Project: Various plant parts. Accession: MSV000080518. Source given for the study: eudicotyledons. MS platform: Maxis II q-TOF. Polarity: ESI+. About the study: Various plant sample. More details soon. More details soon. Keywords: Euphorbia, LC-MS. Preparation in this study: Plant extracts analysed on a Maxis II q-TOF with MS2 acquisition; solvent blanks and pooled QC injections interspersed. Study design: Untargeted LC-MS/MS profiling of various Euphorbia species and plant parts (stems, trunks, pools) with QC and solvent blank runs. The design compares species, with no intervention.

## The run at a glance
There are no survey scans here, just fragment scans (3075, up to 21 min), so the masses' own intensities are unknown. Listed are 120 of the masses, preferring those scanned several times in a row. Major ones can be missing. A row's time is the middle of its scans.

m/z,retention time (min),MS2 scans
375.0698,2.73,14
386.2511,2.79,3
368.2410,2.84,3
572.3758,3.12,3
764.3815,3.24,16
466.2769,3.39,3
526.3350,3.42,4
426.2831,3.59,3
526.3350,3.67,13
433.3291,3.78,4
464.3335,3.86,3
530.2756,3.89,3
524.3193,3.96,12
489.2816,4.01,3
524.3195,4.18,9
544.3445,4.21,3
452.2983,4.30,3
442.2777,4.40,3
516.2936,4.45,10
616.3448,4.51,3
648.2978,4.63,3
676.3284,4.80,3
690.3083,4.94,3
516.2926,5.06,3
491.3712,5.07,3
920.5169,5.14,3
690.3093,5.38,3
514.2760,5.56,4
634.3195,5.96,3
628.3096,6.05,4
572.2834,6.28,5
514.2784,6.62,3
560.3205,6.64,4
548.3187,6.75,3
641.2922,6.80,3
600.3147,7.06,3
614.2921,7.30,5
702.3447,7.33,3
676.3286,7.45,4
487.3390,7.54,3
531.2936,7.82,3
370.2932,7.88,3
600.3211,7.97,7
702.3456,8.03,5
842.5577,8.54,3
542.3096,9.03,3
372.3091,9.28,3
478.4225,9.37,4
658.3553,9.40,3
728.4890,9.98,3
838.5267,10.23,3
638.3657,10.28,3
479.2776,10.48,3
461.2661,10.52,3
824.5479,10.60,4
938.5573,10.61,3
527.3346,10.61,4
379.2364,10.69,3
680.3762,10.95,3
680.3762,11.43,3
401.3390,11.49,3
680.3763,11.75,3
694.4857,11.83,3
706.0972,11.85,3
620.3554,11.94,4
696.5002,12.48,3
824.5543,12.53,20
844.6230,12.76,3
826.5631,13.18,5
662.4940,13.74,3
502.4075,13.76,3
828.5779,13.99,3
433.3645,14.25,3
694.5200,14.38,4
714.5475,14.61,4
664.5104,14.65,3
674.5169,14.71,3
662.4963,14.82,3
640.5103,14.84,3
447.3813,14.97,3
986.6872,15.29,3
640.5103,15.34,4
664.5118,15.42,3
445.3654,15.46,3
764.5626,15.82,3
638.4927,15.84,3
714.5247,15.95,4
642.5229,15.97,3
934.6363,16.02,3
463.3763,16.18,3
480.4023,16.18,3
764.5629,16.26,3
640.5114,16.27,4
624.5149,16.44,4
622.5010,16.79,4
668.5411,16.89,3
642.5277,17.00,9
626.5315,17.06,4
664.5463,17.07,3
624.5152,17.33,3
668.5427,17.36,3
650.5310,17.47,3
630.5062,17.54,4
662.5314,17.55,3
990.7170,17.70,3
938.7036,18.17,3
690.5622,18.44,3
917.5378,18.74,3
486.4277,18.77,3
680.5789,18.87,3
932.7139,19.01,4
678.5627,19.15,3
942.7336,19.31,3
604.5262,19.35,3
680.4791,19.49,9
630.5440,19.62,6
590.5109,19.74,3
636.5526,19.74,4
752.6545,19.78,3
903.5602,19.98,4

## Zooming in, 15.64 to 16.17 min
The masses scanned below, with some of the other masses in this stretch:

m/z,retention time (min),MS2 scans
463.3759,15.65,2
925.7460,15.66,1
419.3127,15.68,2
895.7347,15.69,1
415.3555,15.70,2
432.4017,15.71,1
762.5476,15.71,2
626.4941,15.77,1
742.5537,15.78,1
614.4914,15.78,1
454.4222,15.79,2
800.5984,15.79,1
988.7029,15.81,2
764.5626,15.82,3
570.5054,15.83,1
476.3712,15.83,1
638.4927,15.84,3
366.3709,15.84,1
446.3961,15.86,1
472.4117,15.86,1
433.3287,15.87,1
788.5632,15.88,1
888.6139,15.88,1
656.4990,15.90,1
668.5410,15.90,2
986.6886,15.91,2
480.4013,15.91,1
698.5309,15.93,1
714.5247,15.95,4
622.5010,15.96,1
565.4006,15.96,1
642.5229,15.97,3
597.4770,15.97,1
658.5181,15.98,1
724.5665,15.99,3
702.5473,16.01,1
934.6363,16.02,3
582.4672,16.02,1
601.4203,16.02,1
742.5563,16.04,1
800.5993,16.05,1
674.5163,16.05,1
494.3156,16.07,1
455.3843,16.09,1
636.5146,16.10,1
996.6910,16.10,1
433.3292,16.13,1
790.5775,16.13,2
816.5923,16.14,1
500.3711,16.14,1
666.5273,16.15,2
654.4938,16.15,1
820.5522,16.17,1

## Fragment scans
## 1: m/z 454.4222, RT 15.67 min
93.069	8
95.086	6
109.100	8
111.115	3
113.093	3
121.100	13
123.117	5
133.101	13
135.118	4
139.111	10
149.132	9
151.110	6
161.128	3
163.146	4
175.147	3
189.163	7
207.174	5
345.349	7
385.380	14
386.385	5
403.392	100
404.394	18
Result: Likely formula C28H52O3 ([M+NH4]+, ion C28H56NO3+).

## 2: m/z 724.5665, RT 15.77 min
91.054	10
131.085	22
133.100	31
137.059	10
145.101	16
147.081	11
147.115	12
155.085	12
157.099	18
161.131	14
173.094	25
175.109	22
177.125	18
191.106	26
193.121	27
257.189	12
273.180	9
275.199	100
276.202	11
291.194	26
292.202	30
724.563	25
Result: Low-mass fragments fit 155.085 C12H11+, 131.085 C10H11+, 91.054 C7H7+.

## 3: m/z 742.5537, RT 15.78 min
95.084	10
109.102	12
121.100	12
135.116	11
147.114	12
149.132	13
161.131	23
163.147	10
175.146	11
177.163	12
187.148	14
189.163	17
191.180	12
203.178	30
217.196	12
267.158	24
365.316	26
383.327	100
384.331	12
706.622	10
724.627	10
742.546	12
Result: Low-mass fragments fit 163.147 C12H19+, 149.132 C11H17+.

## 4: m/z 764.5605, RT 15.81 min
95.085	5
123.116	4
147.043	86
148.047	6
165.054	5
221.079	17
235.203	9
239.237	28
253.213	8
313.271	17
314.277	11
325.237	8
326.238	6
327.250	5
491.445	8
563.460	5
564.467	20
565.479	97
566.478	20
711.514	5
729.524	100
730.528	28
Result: Precursor loses H2O + NH3 to 729.524. Low-mass fragments fit 95.085 C7H11+.

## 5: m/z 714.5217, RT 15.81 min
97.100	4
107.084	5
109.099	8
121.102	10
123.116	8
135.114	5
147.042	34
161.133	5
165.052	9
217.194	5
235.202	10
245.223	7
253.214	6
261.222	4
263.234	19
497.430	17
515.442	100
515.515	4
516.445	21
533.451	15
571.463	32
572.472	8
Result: Low-mass fragments fit 123.116 C9H15+.

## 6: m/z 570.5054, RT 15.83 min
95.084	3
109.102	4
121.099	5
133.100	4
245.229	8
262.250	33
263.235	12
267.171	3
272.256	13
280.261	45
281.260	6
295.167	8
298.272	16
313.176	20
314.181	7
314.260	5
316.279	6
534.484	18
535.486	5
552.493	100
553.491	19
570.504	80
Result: Tentative composition C34H68NO5+. This scan alone may not settle the call.

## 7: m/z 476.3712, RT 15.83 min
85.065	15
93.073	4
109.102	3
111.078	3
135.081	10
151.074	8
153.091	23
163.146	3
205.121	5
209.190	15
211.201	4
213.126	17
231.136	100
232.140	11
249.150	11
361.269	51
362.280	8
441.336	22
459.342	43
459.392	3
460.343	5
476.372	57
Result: Precursor loses H2O + NH3 to 441.336. Tentative composition C29H50NO4+.

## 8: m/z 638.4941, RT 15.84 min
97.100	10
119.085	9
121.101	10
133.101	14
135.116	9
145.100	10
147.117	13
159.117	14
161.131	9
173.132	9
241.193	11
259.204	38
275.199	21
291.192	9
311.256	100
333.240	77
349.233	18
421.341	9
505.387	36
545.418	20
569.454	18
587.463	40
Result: Tentative composition C37H68NO7+.

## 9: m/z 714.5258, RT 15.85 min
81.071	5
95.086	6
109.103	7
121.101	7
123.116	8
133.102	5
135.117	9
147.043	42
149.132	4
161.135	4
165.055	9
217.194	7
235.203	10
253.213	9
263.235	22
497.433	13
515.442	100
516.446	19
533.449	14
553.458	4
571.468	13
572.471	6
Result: Tentative composition C43H72NO7+.

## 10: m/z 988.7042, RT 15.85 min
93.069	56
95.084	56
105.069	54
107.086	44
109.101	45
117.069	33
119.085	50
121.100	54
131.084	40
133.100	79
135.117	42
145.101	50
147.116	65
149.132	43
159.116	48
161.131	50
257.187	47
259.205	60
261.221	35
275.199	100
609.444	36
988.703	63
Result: Low-mass fragments fit 119.085 C9H11+, 109.101 C8H13+, 107.086 C8H11+, 105.069 C8H9+, 93.069 C7H9+.

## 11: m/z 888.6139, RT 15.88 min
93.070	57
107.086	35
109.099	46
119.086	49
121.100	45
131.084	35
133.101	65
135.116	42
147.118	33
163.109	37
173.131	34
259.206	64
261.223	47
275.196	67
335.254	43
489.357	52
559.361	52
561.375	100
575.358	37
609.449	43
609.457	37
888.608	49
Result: Tentative composition C51H86NO11+.

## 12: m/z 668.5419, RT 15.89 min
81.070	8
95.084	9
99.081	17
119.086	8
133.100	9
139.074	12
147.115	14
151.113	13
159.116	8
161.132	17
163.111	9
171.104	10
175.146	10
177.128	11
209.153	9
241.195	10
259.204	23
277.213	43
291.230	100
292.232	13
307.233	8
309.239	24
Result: Low-mass fragments fit 119.086 C9H11+, 99.081 C6H11O+, 81.070 C6H9+.

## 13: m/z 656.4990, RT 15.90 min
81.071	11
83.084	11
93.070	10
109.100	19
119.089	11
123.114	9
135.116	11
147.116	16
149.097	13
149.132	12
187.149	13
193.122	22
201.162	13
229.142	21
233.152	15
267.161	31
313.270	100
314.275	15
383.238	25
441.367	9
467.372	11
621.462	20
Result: Precursor loses H2O + NH3 to 621.462. Low-mass fragments fit 149.132 C11H17+, 93.070 C7H9+.

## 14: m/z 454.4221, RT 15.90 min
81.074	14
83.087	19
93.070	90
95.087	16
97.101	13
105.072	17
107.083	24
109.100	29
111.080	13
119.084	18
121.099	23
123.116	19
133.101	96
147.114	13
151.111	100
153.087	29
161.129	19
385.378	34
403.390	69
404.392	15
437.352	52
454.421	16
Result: Low-mass fragments fit 123.116 C9H15+, 111.080 C7H11O+, 109.100 C8H13+, 97.101 C7H13+, 93.070 C7H9+. Formula candidates: C28H56NO3+ 0.69. If right, neutral C28H55NO3, [M+H]+.

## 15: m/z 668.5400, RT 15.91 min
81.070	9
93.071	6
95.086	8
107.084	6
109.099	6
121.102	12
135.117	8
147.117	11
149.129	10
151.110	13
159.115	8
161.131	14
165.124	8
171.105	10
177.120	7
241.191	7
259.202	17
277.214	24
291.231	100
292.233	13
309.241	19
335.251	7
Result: Low-mass fragments fit 81.070 C6H9+.

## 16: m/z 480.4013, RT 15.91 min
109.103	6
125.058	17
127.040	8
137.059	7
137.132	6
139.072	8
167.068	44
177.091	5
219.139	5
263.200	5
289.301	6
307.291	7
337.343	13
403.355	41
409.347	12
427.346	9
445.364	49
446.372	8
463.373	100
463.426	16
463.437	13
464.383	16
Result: Precursor loses H2O + NH3 to 445.364. Low-mass fragments fit 137.132 C10H17+.

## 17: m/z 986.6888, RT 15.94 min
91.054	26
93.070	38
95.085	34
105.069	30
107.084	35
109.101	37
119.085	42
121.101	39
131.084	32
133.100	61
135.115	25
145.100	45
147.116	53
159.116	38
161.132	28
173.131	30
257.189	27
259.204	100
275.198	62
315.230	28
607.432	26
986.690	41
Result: Low-mass fragments fit 119.085 C9H11+, 109.101 C8H13+, 105.069 C8H9+, 95.085 C7H11+, 93.070 C7H9+.

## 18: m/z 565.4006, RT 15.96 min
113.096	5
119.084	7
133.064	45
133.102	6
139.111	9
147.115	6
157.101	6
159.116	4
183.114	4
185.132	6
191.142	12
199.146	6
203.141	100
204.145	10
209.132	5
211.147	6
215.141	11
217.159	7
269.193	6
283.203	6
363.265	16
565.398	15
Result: [M+H]+ of C40H52O2, probably Canthaxanthin (Euglenanone), CC(C=CC=C(C)C=CC1=C(C)C(=O)CCC1(C)C)=CC=CC=C(C)C=CC=C(C)C=CC1=C(C)C(=O)CCC1(C)C.
Ranked candidates for C40H52O2 [M+H]+:
Canthaxanthin (Euglenanone), CC(C=CC=C(C)C=CC1=C(C)C(=O)CCC1(C)C)=CC=CC=C(C)C=CC=C(C)C=CC1=C(C)C(=O)CCC1(C)C: 70%
CC(C=CC=C(C)C=CC1=CC(=O)C(C)CC1(C)C)=CC=CC=C(C)C=CC=C(C)C=CC1=C(C)C(=O)CCC1(C)C: 5%
CC(C=CC=C(C)C=CC1=C(C)C(=O)CCC1(C)C)=CC=CC=C(C)C=CC=C(C)C=CC1C=C(C)C(=O)CC1(C)C: 3%
other: 22%

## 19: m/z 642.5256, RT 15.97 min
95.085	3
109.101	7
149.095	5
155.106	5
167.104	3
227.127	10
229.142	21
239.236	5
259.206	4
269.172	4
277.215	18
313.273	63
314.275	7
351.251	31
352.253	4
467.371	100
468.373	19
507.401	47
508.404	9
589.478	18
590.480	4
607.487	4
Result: Tentative composition C37H72NO7+.

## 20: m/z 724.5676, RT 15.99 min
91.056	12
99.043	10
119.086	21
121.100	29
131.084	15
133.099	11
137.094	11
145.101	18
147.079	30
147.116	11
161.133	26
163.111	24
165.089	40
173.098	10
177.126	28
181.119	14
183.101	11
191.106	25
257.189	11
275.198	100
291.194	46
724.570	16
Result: Low-mass fragments fit 131.084 C10H11+, 119.086 C9H11+.

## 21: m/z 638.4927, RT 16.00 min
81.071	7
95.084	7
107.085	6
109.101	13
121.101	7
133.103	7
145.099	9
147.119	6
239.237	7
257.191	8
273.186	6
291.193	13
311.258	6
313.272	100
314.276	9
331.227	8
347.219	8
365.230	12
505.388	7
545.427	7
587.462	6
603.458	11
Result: Precursor loses H2O + NH3 to 603.458. Tentative composition C37H68NO7+.

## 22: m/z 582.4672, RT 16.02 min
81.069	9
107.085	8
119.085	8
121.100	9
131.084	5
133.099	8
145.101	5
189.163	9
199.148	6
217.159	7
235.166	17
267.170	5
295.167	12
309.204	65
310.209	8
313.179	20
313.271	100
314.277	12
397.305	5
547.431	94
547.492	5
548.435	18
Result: Precursor loses H2O + NH3 to 547.431. Tentative composition C34H64NO6+. This scan alone may not settle the call.

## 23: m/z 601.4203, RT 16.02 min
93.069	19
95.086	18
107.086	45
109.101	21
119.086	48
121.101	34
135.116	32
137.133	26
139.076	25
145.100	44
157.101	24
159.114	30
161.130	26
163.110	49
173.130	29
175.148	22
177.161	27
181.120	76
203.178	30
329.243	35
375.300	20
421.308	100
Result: Ion formula C40H57O4+; adduct and structure open. Class: Prenol lipids.

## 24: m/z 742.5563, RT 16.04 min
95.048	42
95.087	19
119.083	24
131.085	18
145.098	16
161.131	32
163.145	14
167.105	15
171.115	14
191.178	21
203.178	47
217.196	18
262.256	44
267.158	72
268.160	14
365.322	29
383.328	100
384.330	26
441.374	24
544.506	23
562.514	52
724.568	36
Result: Low-mass fragments fit 131.085 C10H11+.

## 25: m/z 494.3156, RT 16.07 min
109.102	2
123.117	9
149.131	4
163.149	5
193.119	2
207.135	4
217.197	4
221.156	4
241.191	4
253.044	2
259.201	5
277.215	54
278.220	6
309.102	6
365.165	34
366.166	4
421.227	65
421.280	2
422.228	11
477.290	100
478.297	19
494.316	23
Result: Precursor loses NH3 to 477.290. Low-mass fragments fit 123.117 C9H15+.

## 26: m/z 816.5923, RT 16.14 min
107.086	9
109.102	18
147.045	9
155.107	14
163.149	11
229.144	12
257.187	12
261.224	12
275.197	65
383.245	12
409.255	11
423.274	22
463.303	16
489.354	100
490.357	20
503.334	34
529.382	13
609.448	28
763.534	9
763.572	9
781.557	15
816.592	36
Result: Precursor loses H2O + NH3 to 781.557. Low-mass fragments fit 109.102 C8H13+, 107.086 C8H11+.

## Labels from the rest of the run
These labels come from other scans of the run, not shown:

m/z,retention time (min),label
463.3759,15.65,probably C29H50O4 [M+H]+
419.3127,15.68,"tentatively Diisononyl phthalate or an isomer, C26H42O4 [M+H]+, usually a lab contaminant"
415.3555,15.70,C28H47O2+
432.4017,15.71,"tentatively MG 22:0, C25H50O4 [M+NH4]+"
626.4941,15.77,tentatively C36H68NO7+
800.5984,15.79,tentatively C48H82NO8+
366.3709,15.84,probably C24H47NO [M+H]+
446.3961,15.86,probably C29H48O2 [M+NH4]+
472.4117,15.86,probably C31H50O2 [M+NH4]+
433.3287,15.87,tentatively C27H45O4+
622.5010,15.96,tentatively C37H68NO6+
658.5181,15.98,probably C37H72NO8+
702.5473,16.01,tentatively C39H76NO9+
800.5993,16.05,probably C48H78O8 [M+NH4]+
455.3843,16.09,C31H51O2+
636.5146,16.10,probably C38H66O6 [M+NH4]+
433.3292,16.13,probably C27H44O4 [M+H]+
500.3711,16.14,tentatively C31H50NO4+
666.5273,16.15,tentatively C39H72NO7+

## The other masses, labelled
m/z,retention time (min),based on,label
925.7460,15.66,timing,probably [2M+H]+ of the molecule that gives 463.3759 (C29H50O4)
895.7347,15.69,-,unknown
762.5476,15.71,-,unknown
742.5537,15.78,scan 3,unknown
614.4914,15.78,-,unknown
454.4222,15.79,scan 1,probably C28H52O3 [M+NH4]+
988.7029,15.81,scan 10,unknown
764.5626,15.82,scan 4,unknown
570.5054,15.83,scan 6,tentatively C34H68NO5+
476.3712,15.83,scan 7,tentatively C29H50NO4+
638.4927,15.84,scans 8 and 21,tentatively C37H68NO7+
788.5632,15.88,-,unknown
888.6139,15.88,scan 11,tentatively C51H86NO11+
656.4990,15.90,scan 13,unknown
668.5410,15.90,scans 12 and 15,unknown
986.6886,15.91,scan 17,unknown
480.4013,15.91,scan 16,unknown
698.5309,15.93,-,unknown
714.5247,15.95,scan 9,tentatively C43H72NO7+
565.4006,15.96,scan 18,"likely Canthaxanthin (Euglenanone), C40H52O2 [M+H]+"
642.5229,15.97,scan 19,tentatively C37H72NO7+
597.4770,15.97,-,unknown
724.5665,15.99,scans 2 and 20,unknown
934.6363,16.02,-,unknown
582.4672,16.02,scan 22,tentatively C34H64NO6+
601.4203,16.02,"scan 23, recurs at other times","C40H57O4+ (perhaps background, or a peak's tail)"
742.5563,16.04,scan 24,unknown
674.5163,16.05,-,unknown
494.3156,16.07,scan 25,unknown
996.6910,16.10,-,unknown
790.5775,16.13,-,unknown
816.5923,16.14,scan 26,unknown
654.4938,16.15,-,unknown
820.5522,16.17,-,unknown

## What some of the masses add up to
- At 15.65 min, 2 masses probably come from one molecule, C29H50O4: 463.3759 [M+H]+ and 925.7460 [2M+H]+.